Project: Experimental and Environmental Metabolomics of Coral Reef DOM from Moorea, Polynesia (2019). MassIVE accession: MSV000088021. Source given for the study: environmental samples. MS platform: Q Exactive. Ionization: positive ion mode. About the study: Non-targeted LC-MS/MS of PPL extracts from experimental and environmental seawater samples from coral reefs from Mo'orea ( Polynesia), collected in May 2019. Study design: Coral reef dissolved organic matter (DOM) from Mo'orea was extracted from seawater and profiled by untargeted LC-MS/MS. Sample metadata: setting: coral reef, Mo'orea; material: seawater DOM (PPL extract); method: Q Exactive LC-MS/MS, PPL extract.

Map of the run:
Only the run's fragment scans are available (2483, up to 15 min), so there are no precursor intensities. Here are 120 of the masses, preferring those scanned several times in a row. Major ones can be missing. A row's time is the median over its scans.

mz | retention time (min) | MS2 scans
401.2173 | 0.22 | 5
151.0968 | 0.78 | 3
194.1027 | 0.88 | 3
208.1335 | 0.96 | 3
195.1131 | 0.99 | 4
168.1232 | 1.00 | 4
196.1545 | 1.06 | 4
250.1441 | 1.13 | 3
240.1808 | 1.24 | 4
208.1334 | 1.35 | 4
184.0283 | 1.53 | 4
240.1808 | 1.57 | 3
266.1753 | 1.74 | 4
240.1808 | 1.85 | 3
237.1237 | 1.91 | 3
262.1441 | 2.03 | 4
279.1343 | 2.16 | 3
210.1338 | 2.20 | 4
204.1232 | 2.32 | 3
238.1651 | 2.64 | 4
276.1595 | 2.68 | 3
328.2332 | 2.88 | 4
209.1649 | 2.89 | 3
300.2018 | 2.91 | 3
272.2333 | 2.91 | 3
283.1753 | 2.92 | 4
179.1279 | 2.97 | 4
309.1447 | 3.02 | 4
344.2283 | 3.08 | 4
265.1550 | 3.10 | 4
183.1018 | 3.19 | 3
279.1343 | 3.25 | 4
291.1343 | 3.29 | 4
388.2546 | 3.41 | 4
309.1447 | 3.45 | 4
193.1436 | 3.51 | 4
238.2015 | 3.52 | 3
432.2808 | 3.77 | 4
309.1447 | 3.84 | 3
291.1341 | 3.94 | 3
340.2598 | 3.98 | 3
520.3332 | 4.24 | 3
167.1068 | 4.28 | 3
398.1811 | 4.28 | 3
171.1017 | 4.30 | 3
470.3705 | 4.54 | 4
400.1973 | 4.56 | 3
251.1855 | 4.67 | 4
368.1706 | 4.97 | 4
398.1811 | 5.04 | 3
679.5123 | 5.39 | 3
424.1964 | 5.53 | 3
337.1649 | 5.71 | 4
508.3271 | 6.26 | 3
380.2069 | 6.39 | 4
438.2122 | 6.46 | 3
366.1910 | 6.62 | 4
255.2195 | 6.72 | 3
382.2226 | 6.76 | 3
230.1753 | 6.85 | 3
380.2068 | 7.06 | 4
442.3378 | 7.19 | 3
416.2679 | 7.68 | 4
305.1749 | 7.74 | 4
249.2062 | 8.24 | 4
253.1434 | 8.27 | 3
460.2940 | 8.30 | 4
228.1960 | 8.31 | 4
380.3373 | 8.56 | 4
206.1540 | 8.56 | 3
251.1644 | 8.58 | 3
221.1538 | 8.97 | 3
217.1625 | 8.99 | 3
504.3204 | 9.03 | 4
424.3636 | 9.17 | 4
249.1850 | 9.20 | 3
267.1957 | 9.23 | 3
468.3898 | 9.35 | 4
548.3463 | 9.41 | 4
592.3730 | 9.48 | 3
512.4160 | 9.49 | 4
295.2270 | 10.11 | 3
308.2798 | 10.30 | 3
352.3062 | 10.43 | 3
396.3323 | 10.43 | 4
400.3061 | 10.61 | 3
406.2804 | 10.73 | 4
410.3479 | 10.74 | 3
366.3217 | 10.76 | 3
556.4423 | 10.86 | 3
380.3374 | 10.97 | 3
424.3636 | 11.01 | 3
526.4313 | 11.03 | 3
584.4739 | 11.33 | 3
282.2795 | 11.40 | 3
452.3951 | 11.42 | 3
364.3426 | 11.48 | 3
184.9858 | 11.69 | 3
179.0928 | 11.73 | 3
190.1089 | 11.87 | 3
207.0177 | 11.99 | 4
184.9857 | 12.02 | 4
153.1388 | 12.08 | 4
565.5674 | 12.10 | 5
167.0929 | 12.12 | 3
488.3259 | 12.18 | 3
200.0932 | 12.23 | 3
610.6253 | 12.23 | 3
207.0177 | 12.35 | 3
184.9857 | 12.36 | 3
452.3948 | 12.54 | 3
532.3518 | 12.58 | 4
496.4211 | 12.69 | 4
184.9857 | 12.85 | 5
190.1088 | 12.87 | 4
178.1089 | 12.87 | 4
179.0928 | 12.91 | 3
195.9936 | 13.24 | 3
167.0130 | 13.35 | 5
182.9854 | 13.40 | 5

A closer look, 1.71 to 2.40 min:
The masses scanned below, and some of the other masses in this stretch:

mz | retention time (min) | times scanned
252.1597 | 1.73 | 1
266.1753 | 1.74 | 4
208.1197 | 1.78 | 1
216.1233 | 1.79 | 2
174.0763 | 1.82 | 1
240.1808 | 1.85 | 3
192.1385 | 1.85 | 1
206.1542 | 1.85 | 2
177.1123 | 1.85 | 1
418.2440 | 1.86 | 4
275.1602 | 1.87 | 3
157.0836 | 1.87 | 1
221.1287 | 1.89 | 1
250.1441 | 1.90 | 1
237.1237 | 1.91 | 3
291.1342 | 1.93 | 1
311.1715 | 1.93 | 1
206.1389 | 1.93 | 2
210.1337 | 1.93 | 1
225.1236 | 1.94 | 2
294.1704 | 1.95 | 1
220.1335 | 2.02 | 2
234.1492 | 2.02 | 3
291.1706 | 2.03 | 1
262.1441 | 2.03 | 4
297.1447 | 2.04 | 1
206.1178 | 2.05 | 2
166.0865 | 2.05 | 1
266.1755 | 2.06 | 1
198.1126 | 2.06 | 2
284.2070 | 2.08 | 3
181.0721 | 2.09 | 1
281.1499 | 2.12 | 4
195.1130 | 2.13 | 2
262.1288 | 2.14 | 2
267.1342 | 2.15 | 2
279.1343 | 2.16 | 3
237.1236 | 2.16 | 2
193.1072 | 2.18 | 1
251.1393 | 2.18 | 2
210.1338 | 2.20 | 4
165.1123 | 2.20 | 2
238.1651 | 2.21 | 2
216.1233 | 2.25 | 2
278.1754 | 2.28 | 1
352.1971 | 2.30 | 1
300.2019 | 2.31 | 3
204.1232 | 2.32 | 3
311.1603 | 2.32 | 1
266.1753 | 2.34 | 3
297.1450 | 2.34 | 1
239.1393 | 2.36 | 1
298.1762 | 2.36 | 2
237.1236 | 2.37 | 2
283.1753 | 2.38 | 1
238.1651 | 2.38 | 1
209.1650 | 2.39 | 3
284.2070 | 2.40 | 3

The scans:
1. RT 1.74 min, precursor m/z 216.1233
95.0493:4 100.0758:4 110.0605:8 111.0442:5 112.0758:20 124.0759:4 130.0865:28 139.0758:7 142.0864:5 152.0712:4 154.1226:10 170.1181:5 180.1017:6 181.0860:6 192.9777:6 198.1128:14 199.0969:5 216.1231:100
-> Composition C10H18NO4+; not identified further.
Assigned peaks: m/z 95.0493 C6H7O+ (loss of C4H11NO3); m/z 100.0758 C5H10NO+ (loss of C5H8O3); m/z 110.0605 C6H8NO+ (loss of C4H10O3); m/z 111.0442 C6H7O2+ (loss of C4H11NO2); m/z 112.0758 C6H10NO+ (loss of C4H8O3); m/z 124.0759 C7H10NO+ (loss of C3H8O3); m/z 130.0865 C6H12NO2+ (loss of C4H6O2); m/z 139.0758 C8H11O2+ (loss of C2H7NO2); m/z 142.0864 C7H12NO2+ (loss of C3H6O2); m/z 152.0712 C8H10NO2+; m/z 154.1226 C9H16NO+ (loss of CH2O3); m/z 170.1181 C9H16NO2+ (loss of CH2O2); m/z 180.1017 C10H14NO2+ (loss of 2 H2O); m/z 181.0860 C10H13O3+ (loss of H2O + NH3); m/z 198.1128 C10H16NO3+ (loss of H2O); m/z 199.0969 C10H15O4+ (loss of NH3); m/z 216.1231 precursor

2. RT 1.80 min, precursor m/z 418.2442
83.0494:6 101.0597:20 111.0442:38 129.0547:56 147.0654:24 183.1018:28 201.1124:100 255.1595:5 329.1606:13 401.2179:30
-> C20H32O8, [M+NH4]+: (AA-BD)2 cylic or an isomer (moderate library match). O=C1CCCCC(=O)OCCCCOC(=O)CCCCC(=O)OCCCCO1.
Assigned peaks: m/z 83.0494 C5H7O+; m/z 101.0597 C5H9O2+; m/z 111.0442 C6H7O2+; m/z 129.0547 C6H9O3+; m/z 147.0654 C6H11O4+; m/z 183.1018 C10H15O3+; m/z 201.1124 C10H17O4+; m/z 255.1595 C14H23O4+ (loss of C6H13NO4); m/z 401.2179 C20H33O8+ (loss of NH3)

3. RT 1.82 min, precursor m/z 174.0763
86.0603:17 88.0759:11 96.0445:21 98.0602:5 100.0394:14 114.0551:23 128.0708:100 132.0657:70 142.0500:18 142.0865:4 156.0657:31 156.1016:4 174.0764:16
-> Ion C7H12NO4+, likely [M+H]+ of C7H11NO4; structure open.
Assigned peaks: m/z 86.0603 C4H8NO+ (loss of C3H4O3); m/z 88.0759 C4H10NO+ (loss of C3H2O3); m/z 96.0445 C5H6NO+ (loss of C2H6O3); m/z 98.0602 C5H8NO+ (loss of C2H4O3); m/z 100.0394 C4H6NO2+ (loss of C3H6O2); m/z 114.0551 C5H8NO2+ (loss of C2H4O2); m/z 128.0708 C6H10NO2+ (loss of CH2O2); m/z 132.0657 C5H10NO3+ (loss of C2H2O); m/z 142.0500 C6H8NO3+ (loss of CH4O); m/z 156.0657 C7H10NO3+ (loss of H2O); m/z 174.0764 precursor

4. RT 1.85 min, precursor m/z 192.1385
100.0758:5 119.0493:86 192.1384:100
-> Composition C12H18NO+; not identified further. Likely class: Benzene and substituted derivatives.
Assigned peaks: m/z 100.0758 C5H10NO+ (loss of C7H8); m/z 119.0493 C8H7O+ (loss of C4H11N); m/z 192.1384 precursor

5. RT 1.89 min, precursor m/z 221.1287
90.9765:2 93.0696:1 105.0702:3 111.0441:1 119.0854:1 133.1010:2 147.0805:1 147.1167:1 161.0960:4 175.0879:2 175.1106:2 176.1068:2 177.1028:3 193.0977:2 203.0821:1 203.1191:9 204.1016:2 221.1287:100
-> Best ion formula, uncertain: C12H17N2O2+.
Assigned peaks: m/z 93.0696 C7H9+ (loss of C5H8N2O2); m/z 105.0702 C8H9+ (loss of C4H8N2O2); m/z 111.0441 C6H7O2+ (loss of C6H10N2); m/z 119.0854 C9H11+ (loss of C3H6N2O2); m/z 133.1010 C10H13+ (loss of C2H4N2O2); m/z 147.0805 C10H11O+ (loss of C2H6N2O); m/z 147.1167 C11H15+ (loss of CH2N2O2); m/z 161.0960 C11H13O+ (loss of CH4N2O); m/z 176.1068 C11H14NO+ (loss of CH3NO); m/z 177.1028 C10H13N2O+ (loss of C2H4O); m/z 193.0977 C10H13N2O2+ (loss of C2H4); m/z 203.1191 C12H15N2O+ (loss of H2O); m/z 204.1016 C12H14NO2+ (loss of NH3); m/z 221.1287 precursor

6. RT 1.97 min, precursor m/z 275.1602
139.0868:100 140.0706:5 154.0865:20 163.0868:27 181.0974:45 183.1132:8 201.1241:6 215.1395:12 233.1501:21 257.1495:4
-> Composition C12H23N2O5+; not identified further.
Assigned peaks: m/z 139.0868 C7H11N2O+ (loss of C5H12O4); m/z 140.0706 C7H10NO2+ (loss of C5H13NO3); m/z 154.0865 C8H12NO2+ (loss of C4H11NO3); m/z 163.0868 C9H11N2O+; m/z 181.0974 C9H13N2O2+; m/z 183.1132 C9H15N2O2+ (loss of C3H8O3); m/z 201.1241 C9H17N2O3+ (loss of C3H6O2); m/z 215.1395 C10H19N2O3+ (loss of C2H4O2); m/z 233.1501 C10H21N2O4+ (loss of C2H2O); m/z 257.1495 C12H21N2O4+ (loss of H2O)

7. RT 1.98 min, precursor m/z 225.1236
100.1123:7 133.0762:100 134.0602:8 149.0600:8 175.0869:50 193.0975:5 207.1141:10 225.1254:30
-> Ion C11H17N2O3+, likely [M+H]+ of C11H16N2O3; structure open.
Assigned peaks: m/z 100.1123 C6H14N+ (loss of C5H3NO3); m/z 133.0762 C8H9N2+ (loss of C3H8O3); m/z 134.0602 C8H8NO+ (loss of C3H9NO2); m/z 149.0600 C9H9O2+ (loss of C2H8N2O); m/z 175.0869 C10H11N2O+; m/z 193.0975 C10H13N2O2+ (loss of CH4O); m/z 225.1254 precursor

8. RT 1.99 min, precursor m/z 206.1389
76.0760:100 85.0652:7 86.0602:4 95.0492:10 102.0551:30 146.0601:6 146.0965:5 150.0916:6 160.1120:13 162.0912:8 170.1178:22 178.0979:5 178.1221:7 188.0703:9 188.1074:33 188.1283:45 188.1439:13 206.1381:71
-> Ion C9H20NO4+, likely [M+H]+ of C9H19NO4; structure open.
Assigned peaks: m/z 76.0760 C3H10NO+ (loss of C6H10O3); m/z 85.0652 C5H9O+ (loss of C4H11NO3); m/z 86.0602 C4H8NO+ (loss of C5H12O3); m/z 95.0492 C6H7O+; m/z 102.0551 C4H8NO2+ (loss of C5H12O2); m/z 170.1178 C9H16NO2+ (loss of 2 H2O); m/z 188.1283 C9H18NO3+ (loss of H2O); m/z 206.1381 precursor

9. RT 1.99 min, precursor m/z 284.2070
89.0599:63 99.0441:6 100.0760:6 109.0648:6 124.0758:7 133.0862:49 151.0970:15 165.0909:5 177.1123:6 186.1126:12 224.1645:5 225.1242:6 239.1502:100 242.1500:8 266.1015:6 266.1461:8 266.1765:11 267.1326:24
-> Ion C12H30NO6+, likely [M+NH4]+ of C12H26O6; structure open.
Assigned peaks: m/z 89.0599 C4H9O2+; m/z 99.0441 C5H7O2+; m/z 109.0648 C7H9O+; m/z 133.0862 C6H13O3+; m/z 151.0970 C6H15O4+ (loss of C6H15NO2); m/z 186.1126 C9H16NO3+; m/z 239.1502 C10H23O6+ (loss of C2H7N)
Possible structures for C12H26O6 [M+NH4]+ (probability): 0.41 3,6,9,12,15-Pentaoxaheptadecan-1-ol, CCOCCOCCOCCOCCOCCO; 0.59 something else

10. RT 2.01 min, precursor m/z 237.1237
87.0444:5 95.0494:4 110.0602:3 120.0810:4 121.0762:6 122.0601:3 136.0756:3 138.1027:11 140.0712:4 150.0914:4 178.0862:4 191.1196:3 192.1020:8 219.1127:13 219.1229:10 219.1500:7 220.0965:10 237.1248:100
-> Best ion formula, uncertain: C12H17N2O3+.
Assigned peaks: m/z 87.0444 C4H7O2+ (loss of C8H10N2O); m/z 95.0494 C6H7O+ (loss of C6H10N2O2); m/z 110.0602 C6H8NO+ (loss of C6H9NO2); m/z 120.0810 C8H10N+ (loss of C4H7NO3); m/z 121.0762 C7H9N2+ (loss of C5H8O3); m/z 122.0601 C7H8NO+ (loss of C5H9NO2); m/z 136.0756 C8H10NO+ (loss of C4H7NO2); m/z 140.0712 C7H10NO2+ (loss of C5H7NO); m/z 150.0914 C9H12NO+ (loss of C3H5NO2); m/z 178.0862 C10H12NO2+ (loss of C2H5NO); m/z 192.1020 C11H14NO2+ (loss of CH3NO); m/z 219.1127 C12H15N2O2+ (loss of H2O); m/z 220.0965 C12H14NO3+ (loss of NH3); m/z 237.1248 precursor

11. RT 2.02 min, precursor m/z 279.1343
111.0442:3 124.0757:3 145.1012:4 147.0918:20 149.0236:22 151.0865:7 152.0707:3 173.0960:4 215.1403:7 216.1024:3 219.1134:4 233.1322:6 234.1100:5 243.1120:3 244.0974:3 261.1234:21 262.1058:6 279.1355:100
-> Best ion formula, uncertain: C14H19N2O4+.
Assigned peaks: m/z 111.0442 C6H7O2+ (loss of C8H12N2O2); m/z 124.0757 C7H10NO+ (loss of C7H9NO3); m/z 145.1012 C11H13+ (loss of C3H6N2O4); m/z 147.0918 C9H11N2+ (loss of C5H8O4); m/z 149.0236 C8H5O3+ (loss of C6H14N2O); m/z 151.0865 C8H11N2O+ (loss of C6H8O3); m/z 152.0707 C8H10NO2+ (loss of C6H9NO2); m/z 173.0960 C12H13O+ (loss of C2H6N2O3); m/z 216.1024 C13H14NO2+ (loss of CH5NO2); m/z 219.1134 C12H15N2O2+ (loss of C2H4O2); m/z 244.0974 C14H14NO3+ (loss of H2O + NH3); m/z 261.1234 C14H17N2O3+ (loss of H2O); m/z 279.1355 precursor

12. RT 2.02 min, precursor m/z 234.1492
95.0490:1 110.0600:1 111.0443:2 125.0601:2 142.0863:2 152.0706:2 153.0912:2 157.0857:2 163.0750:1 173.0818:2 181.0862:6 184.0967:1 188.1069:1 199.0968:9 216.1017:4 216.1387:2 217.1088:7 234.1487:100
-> Composition C14H20NO2+; not identified further. A better scan would help confirm this.

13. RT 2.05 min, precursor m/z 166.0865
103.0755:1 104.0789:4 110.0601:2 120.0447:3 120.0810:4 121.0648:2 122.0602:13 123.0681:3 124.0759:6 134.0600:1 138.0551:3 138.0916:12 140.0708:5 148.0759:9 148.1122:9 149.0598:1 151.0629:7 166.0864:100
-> Composition C9H12NO2+; not identified further.
Assigned peaks: m/z 110.0601 C6H8NO+ (loss of C3H4O); m/z 120.0447 C7H6NO+ (loss of C2H6O); m/z 120.0810 C8H10N+ (loss of CH2O2); m/z 121.0648 C8H9O+ (loss of CH3NO); m/z 122.0602 C7H8NO+ (loss of C2H4O); m/z 123.0681 C7H9NO+•; m/z 124.0759 C7H10NO+ (loss of C2H2O); m/z 134.0600 C8H8NO+ (loss of CH4O); m/z 138.0551 C7H8NO2+ (loss of C2H4); m/z 138.0916 C8H12NO+ (loss of CO); m/z 140.0708 C7H10NO2+ (loss of C2H2); m/z 148.0759 C9H10NO+ (loss of H2O); m/z 149.0598 C9H9O2+ (loss of NH3); m/z 151.0629 C8H9NO2+•; m/z 166.0864 precursor

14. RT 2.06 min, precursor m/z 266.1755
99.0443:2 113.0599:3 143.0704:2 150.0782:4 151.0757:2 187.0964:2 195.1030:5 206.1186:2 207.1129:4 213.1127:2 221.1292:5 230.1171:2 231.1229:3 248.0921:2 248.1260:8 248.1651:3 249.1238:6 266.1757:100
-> Ion C15H24NO3+, likely [M+H]+ of C15H23NO3; structure open.

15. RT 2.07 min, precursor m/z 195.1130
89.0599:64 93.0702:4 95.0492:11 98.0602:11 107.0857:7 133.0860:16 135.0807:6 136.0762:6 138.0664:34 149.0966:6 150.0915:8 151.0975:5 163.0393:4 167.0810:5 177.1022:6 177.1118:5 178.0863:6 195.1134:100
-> Ion C10H15N2O2+, likely [M+H]+ of C10H14N2O2; structure open.
Assigned peaks: m/z 93.0702 C7H9+ (loss of C3H6N2O2); m/z 95.0492 C6H7O+ (loss of C4H8N2O); m/z 98.0602 C5H8NO+ (loss of C5H7NO); m/z 107.0857 C8H11+ (loss of C2H4N2O2); m/z 135.0807 C9H11O+ (loss of CH4N2O); m/z 136.0762 C8H10NO+ (loss of C2H5NO); m/z 150.0915 C9H12NO+ (loss of CH3NO); m/z 167.0810 C8H11N2O2+ (loss of C2H4); m/z 177.1022 C10H13N2O+ (loss of H2O); m/z 178.0863 C10H12NO2+ (loss of NH3); m/z 195.1134 precursor
Possible structures for C10H14N2O2 [M+H]+ (probability): 0.10 O=C1C2CCCN2C(=O)C2CCCN12; 0.04 Laccarin, CC(O)=C1C(O)=NC2C1=NCCC2C; 0.86 something else

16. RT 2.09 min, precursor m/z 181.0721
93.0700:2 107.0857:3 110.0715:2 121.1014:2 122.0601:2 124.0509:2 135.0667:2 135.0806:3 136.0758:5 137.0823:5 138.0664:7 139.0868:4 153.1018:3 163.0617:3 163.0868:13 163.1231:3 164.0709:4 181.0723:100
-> Ion C7H9N4O2+, likely [M+H]+ of C7H8N4O2; structure open.

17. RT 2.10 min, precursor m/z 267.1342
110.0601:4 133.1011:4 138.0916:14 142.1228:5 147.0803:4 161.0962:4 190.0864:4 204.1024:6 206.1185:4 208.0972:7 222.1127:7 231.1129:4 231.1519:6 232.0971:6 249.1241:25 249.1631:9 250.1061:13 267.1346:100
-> Composition C13H19N2O4+; not identified further.
Assigned peaks: m/z 110.0601 C6H8NO+ (loss of C7H11NO3); m/z 133.1011 C10H13+ (loss of C3H6N2O4); m/z 138.0916 C8H12NO+ (loss of C5H7NO3); m/z 142.1228 C8H16NO+ (loss of C5H3NO3); m/z 147.0803 C10H11O+ (loss of C3H8N2O3); m/z 161.0962 C11H13O+ (loss of C2H6N2O3); m/z 190.0864 C11H12NO2+ (loss of C2H7NO2); m/z 204.1024 C12H14NO2+ (loss of CH5NO2); m/z 206.1185 C12H16NO2+ (loss of CH3NO2); m/z 208.0972 C11H14NO3+ (loss of C2H5NO); m/z 222.1127 C12H16NO3+ (loss of CH3NO); m/z 231.1129 C13H15N2O2+ (loss of 2 H2O); m/z 232.0971 C13H14NO3+ (loss of H2O + NH3); m/z 249.1241 C13H17N2O3+ (loss of H2O); m/z 267.1346 precursor

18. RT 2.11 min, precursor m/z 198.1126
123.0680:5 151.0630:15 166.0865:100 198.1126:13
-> Ion C10H16NO3+, likely [M+H]+ of C10H15NO3; structure open.
Assigned peaks: m/z 151.0630 C8H9NO2+•; m/z 166.0865 C9H12NO2+ (loss of CH4O); m/z 198.1126 precursor

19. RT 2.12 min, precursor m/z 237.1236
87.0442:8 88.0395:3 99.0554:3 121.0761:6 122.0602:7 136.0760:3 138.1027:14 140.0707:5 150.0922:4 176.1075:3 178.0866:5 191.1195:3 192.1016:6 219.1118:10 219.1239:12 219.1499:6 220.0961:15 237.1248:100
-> Best ion formula, uncertain: C12H17N2O3+.
Assigned peaks: m/z 87.0442 C4H7O2+ (loss of C8H10N2O); m/z 88.0395 C3H6NO2+ (loss of C9H11NO); m/z 99.0554 C4H7N2O+ (loss of C8H10O2); m/z 121.0761 C7H9N2+ (loss of C5H8O3); m/z 122.0602 C7H8NO+ (loss of C5H9NO2); m/z 136.0760 C8H10NO+ (loss of C4H7NO2); m/z 140.0707 C7H10NO2+ (loss of C5H7NO); m/z 150.0922 C9H12NO+ (loss of C3H5NO2); m/z 176.1075 C11H14NO+ (loss of CH3NO2); m/z 178.0866 C10H12NO2+ (loss of C2H5NO); m/z 192.1016 C11H14NO2+ (loss of CH3NO); m/z 220.0961 C12H14NO3+ (loss of NH3); m/z 237.1248 precursor

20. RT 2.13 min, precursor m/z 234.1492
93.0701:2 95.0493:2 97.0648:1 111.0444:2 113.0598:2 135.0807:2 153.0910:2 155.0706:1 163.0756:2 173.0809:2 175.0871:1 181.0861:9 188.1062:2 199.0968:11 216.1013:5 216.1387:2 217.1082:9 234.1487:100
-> Composition C14H20NO2+; not identified further. A better scan would help confirm this.

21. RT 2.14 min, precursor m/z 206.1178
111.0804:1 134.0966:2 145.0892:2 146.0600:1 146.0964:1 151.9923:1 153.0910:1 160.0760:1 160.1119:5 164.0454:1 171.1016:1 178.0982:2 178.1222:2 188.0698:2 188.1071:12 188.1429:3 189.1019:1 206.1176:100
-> Composition C12H16NO2+; not identified further.
Assigned peaks: m/z 111.0804 C7H11O+ (loss of C5H5NO); m/z 134.0966 C9H12N+ (loss of C3H4O2); m/z 145.0892 C10H11N+•; m/z 146.0600 C9H8NO+ (loss of C3H8O); m/z 146.0964 C10H12N+ (loss of C2H4O2); m/z 153.0910 C9H13O2+ (loss of C3H3N); m/z 160.0760 C10H10NO+ (loss of C2H6O); m/z 160.1119 C11H14N+ (loss of CH2O2); m/z 178.0982 C11H14O2+•; m/z 178.1222 C11H16NO+ (loss of CO); m/z 188.1071 C12H14NO+ (loss of H2O); m/z 206.1176 precursor

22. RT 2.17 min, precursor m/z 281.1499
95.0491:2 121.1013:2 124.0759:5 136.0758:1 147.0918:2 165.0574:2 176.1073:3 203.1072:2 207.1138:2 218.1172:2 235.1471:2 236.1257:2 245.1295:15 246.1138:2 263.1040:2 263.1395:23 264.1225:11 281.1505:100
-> Composition C14H21N2O4+; not identified further. A better scan would help confirm this.
Assigned peaks: m/z 95.0491 C6H7O+ (loss of C8H14N2O3); m/z 124.0759 C7H10NO+ (loss of C7H11NO3); m/z 136.0758 C8H10NO+ (loss of C6H11NO3); m/z 147.0918 C9H11N2+ (loss of C5H10O4); m/z 165.0574 C12H7N+•; m/z 176.1073 C11H14NO+ (loss of C3H7NO3); m/z 203.1072 C13H15O2+ (loss of CH6N2O2); m/z 207.1138 C11H15N2O2+ (loss of C3H6O2); m/z 218.1172 C13H16NO2+ (loss of CH5NO2); m/z 245.1295 C14H17N2O2+ (loss of 2 H2O); m/z 263.1395 C14H19N2O3+ (loss of H2O); m/z 264.1225 C14H18NO4+ (loss of NH3); m/z 281.1505 precursor

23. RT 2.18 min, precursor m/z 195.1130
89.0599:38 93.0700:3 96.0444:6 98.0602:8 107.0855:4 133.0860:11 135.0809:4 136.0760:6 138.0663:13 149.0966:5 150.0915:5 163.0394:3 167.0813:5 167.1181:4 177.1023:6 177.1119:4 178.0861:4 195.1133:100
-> [M+H]+ of C10H14N2O2; a weak lead is O=C1C2CCCN2C(=O)C2CCCN12 or something close to it. A better scan would help confirm this.
Assigned peaks: m/z 93.0700 C7H9+ (loss of C3H6N2O2); m/z 96.0444 C5H6NO+ (loss of C5H9NO); m/z 98.0602 C5H8NO+ (loss of C5H7NO); m/z 107.0855 C8H11+ (loss of C2H4N2O2); m/z 135.0809 C9H11O+ (loss of CH4N2O); m/z 136.0760 C8H10NO+ (loss of C2H5NO); m/z 150.0915 C9H12NO+ (loss of CH3NO); m/z 167.0813 C8H11N2O2+ (loss of C2H4); m/z 167.1181 C9H15N2O+ (loss of CO); m/z 177.1023 C10H13N2O+ (loss of H2O); m/z 178.0861 C10H12NO2+ (loss of NH3); m/z 195.1133 precursor

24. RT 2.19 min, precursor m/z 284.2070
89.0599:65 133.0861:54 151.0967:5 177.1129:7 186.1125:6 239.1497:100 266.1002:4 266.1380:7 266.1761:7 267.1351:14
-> Ion C12H30NO6+, likely [M+NH4]+ of C12H26O6; structure open.
Assigned peaks: m/z 89.0599 C4H9O2+; m/z 133.0861 C6H13O3+; m/z 151.0967 C6H15O4+ (loss of C6H15NO2); m/z 186.1125 C9H16NO3+; m/z 239.1497 C10H23O6+ (loss of C2H7N)
Possible structures for C12H26O6 [M+NH4]+ (probability): 0.41 3,6,9,12,15-Pentaoxaheptadecan-1-ol, CCOCCOCCOCCOCCOCCO; 0.59 something else

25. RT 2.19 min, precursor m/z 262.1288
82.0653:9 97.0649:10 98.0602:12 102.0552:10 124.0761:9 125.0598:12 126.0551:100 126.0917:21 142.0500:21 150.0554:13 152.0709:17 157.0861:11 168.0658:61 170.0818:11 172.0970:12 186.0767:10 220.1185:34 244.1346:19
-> Composition C11H20NO6+; not identified further.
Assigned peaks: m/z 82.0653 C5H8N+ (loss of C6H12O6); m/z 97.0649 C6H9O+ (loss of C5H11NO5); m/z 98.0602 C5H8NO+ (loss of C6H12O5); m/z 102.0552 C4H8NO2+ (loss of C7H12O4); m/z 124.0761 C7H10NO+ (loss of C4H10O5); m/z 125.0598 C7H9O2+ (loss of C4H11NO4); m/z 126.0551 C6H8NO2+ (loss of C5H12O4); m/z 126.0917 C7H12NO+ (loss of C4H8O5); m/z 142.0500 C6H8NO3+ (loss of C5H12O3); m/z 150.0554 C8H8NO2+; m/z 152.0709 C8H10NO2+; m/z 157.0861 C8H13O3+ (loss of C3H7NO3); m/z 168.0658 C8H10NO3+; m/z 170.0818 C8H12NO3+ (loss of C3H8O3); m/z 172.0970 C8H14NO3+ (loss of C3H6O3); m/z 186.0767 C8H12NO4+ (loss of C3H8O2); m/z 220.1185 C9H18NO5+ (loss of C2H2O)

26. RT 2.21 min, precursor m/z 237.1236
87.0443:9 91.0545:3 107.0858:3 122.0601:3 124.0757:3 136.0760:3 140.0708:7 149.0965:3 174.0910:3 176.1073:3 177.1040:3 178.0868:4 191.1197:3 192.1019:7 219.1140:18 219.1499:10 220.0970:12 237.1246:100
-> Composition C12H17N2O3+; not identified further. A better scan would help confirm this.
Assigned peaks: m/z 87.0443 C4H7O2+ (loss of C8H10N2O); m/z 91.0545 C7H7+ (loss of C5H10N2O3); m/z 107.0858 C8H11+ (loss of C4H6N2O3); m/z 122.0601 C7H8NO+ (loss of C5H9NO2); m/z 124.0757 C7H10NO+ (loss of C5H7NO2); m/z 136.0760 C8H10NO+ (loss of C4H7NO2); m/z 140.0708 C7H10NO2+ (loss of C5H7NO); m/z 149.0965 C10H13O+ (loss of C2H4N2O2); m/z 174.0910 C11H12NO+ (loss of CH5NO2); m/z 176.1073 C11H14NO+ (loss of CH3NO2); m/z 178.0868 C10H12NO2+ (loss of C2H5NO); m/z 192.1019 C11H14NO2+ (loss of CH3NO); m/z 219.1140 C12H15N2O2+ (loss of H2O); m/z 220.0970 C12H14NO3+ (loss of NH3); m/z 237.1246 precursor

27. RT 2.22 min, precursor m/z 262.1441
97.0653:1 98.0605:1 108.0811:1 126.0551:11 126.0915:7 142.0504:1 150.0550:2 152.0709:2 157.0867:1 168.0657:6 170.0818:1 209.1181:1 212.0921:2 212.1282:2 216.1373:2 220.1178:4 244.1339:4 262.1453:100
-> Composition C15H20NO3+; not identified further.
Assigned peaks: m/z 97.0653 C6H9O+ (loss of C9H11NO2); m/z 98.0605 C5H8NO+ (loss of C10H12O2); m/z 108.0811 C7H10N+ (loss of C8H10O3); m/z 126.0551 C6H8NO2+ (loss of C9H12O); m/z 126.0915 C7H12NO+ (loss of C8H8O2); m/z 142.0504 C6H8NO3+ (loss of C9H12); m/z 150.0550 C8H8NO2+ (loss of C7H12O); m/z 152.0709 C8H10NO2+ (loss of C7H10O); m/z 157.0867 C8H13O3+ (loss of C7H7N); m/z 168.0657 C8H10NO3+ (loss of C7H10); m/z 170.0818 C8H12NO3+ (loss of C7H8); m/z 209.1181 C12H17O3+ (loss of C3H3N); m/z 212.1282 C11H18NO3+ (loss of C4H2); m/z 244.1339 C15H18NO2+ (loss of H2O); m/z 262.1453 precursor

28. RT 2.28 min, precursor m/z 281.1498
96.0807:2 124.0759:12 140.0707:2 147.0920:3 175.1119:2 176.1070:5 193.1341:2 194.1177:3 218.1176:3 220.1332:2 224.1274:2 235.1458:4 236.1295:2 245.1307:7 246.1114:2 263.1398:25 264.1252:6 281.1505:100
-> Composition C14H21N2O4+; not identified further.
Assigned peaks: m/z 96.0807 C6H10N+ (loss of C8H11NO4); m/z 124.0759 C7H10NO+ (loss of C7H11NO3); m/z 140.0707 C7H10NO2+ (loss of C7H11NO2); m/z 147.0920 C9H11N2+ (loss of C5H10O4); m/z 175.1119 C12H15O+ (loss of C2H6N2O3); m/z 176.1070 C11H14NO+ (loss of C3H7NO3); m/z 193.1341 C11H17N2O+ (loss of C3H4O3); m/z 194.1177 C11H16NO2+ (loss of C3H5NO2); m/z 218.1176 C13H16NO2+ (loss of CH5NO2); m/z 220.1332 C13H18NO2+ (loss of CH3NO2); m/z 224.1274 C12H18NO3+ (loss of C2H3NO); m/z 263.1398 C14H19N2O3+ (loss of H2O); m/z 281.1505 precursor

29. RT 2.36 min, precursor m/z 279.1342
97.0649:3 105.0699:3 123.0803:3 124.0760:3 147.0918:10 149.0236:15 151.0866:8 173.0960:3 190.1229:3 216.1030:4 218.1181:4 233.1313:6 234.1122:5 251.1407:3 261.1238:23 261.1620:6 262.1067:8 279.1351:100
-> Composition C14H19N2O4+; not identified further.
Assigned peaks: m/z 97.0649 C6H9O+ (loss of C8H10N2O3); m/z 105.0699 C8H9+ (loss of C6H10N2O4); m/z 123.0803 C8H11O+ (loss of C6H8N2O3); m/z 124.0760 C7H10NO+ (loss of C7H9NO3); m/z 147.0918 C9H11N2+ (loss of C5H8O4); m/z 149.0236 C8H5O3+ (loss of C6H14N2O); m/z 151.0866 C8H11N2O+ (loss of C6H8O3); m/z 173.0960 C12H13O+ (loss of C2H6N2O3); m/z 190.1229 C12H16NO+ (loss of C2H3NO3); m/z 216.1030 C13H14NO2+ (loss of CH5NO2); m/z 218.1181 C13H16NO2+ (loss of CH3NO2); m/z 234.1122 C13H16NO3+ (loss of CH3NO); m/z 261.1238 C14H17N2O3+ (loss of H2O); m/z 279.1351 precursor

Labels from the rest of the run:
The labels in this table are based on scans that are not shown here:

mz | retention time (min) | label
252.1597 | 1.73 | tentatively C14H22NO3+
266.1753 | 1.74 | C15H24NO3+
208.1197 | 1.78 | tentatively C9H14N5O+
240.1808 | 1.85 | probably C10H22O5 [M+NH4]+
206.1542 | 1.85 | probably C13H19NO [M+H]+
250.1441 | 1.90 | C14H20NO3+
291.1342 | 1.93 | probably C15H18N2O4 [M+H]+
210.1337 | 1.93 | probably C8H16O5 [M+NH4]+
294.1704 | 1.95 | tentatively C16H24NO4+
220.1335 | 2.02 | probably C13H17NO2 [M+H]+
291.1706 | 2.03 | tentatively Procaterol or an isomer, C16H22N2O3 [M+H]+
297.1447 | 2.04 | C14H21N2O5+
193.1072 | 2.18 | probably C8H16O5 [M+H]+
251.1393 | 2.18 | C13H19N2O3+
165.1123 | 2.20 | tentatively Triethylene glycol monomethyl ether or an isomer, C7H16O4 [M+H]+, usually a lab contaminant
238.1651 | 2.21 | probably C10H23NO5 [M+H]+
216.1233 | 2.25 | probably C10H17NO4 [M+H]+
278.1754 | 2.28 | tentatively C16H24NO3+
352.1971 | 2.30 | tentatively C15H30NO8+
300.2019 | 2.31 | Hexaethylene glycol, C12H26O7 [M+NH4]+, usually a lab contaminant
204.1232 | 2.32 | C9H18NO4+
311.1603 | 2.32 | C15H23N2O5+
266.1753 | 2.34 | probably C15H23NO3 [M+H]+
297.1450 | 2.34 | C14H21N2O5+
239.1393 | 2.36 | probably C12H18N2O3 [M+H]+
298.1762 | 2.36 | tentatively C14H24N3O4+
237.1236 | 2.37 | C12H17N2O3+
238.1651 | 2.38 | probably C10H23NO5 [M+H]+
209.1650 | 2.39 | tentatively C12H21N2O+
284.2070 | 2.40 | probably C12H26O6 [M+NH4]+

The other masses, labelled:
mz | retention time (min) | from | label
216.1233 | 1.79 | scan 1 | C10H18NO4+
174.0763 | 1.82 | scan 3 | probably C7H11NO4 [M+H]+
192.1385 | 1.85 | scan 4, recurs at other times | C12H18NO+ (perhaps background, or a peak's tail)
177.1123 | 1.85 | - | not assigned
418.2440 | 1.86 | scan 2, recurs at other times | tentatively (AA-BD)2 cylic or an isomer, C20H32O8 [M+NH4]+, usually a lab contaminant (perhaps background, or a peak's tail)
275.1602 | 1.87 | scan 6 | C12H23N2O5+
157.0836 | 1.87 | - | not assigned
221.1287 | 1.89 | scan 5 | tentatively C12H17N2O2+
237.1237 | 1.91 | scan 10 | tentatively C12H17N2O3+
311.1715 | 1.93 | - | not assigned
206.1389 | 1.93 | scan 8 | probably C9H19NO4 [M+H]+
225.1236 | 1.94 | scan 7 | probably C11H16N2O3 [M+H]+
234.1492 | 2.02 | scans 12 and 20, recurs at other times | probably C14H20NO2+ (perhaps background, or a peak's tail)
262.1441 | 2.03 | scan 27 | C15H20NO3+
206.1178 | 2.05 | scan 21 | C12H16NO2+
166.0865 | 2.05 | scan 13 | C9H12NO2+
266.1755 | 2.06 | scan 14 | probably C15H23NO3 [M+H]+
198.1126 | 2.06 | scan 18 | probably C10H15NO3 [M+H]+
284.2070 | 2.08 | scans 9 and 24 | probably C12H26O6 [M+NH4]+
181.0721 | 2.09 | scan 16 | probably C7H8N4O2 [M+H]+
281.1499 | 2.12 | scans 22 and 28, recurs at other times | probably C14H21N2O4+ (perhaps background, or a peak's tail)
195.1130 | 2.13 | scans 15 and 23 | tentatively O=C1C2CCCN2C(=O)C2CCCN12 or an isomer, C10H14N2O2 [M+H]+
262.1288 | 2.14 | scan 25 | C11H20NO6+
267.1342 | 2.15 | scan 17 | C13H19N2O4+
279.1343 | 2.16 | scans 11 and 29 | tentatively C14H19N2O4+
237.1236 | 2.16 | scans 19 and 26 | tentatively C12H17N2O3+
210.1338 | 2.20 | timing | probably [M+NH4]+ of the molecule that gives 193.1072 (C8H16O5)
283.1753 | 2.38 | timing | probably [M+H]+ of the molecule that gives 300.2019 (Hexaethylene glycol), usually a lab contaminant

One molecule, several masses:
- At 2.18 min, 2 masses probably come from one molecule, C8H16O5: 193.1072 [M+H]+ and 210.1338 [M+NH4]+.
- At 2.31 min, 2 masses probably come from one molecule, Hexaethylene glycol (C12H26O7), usually a lab contaminant: 300.2019 [M+NH4]+ and 283.1753 [M+H]+.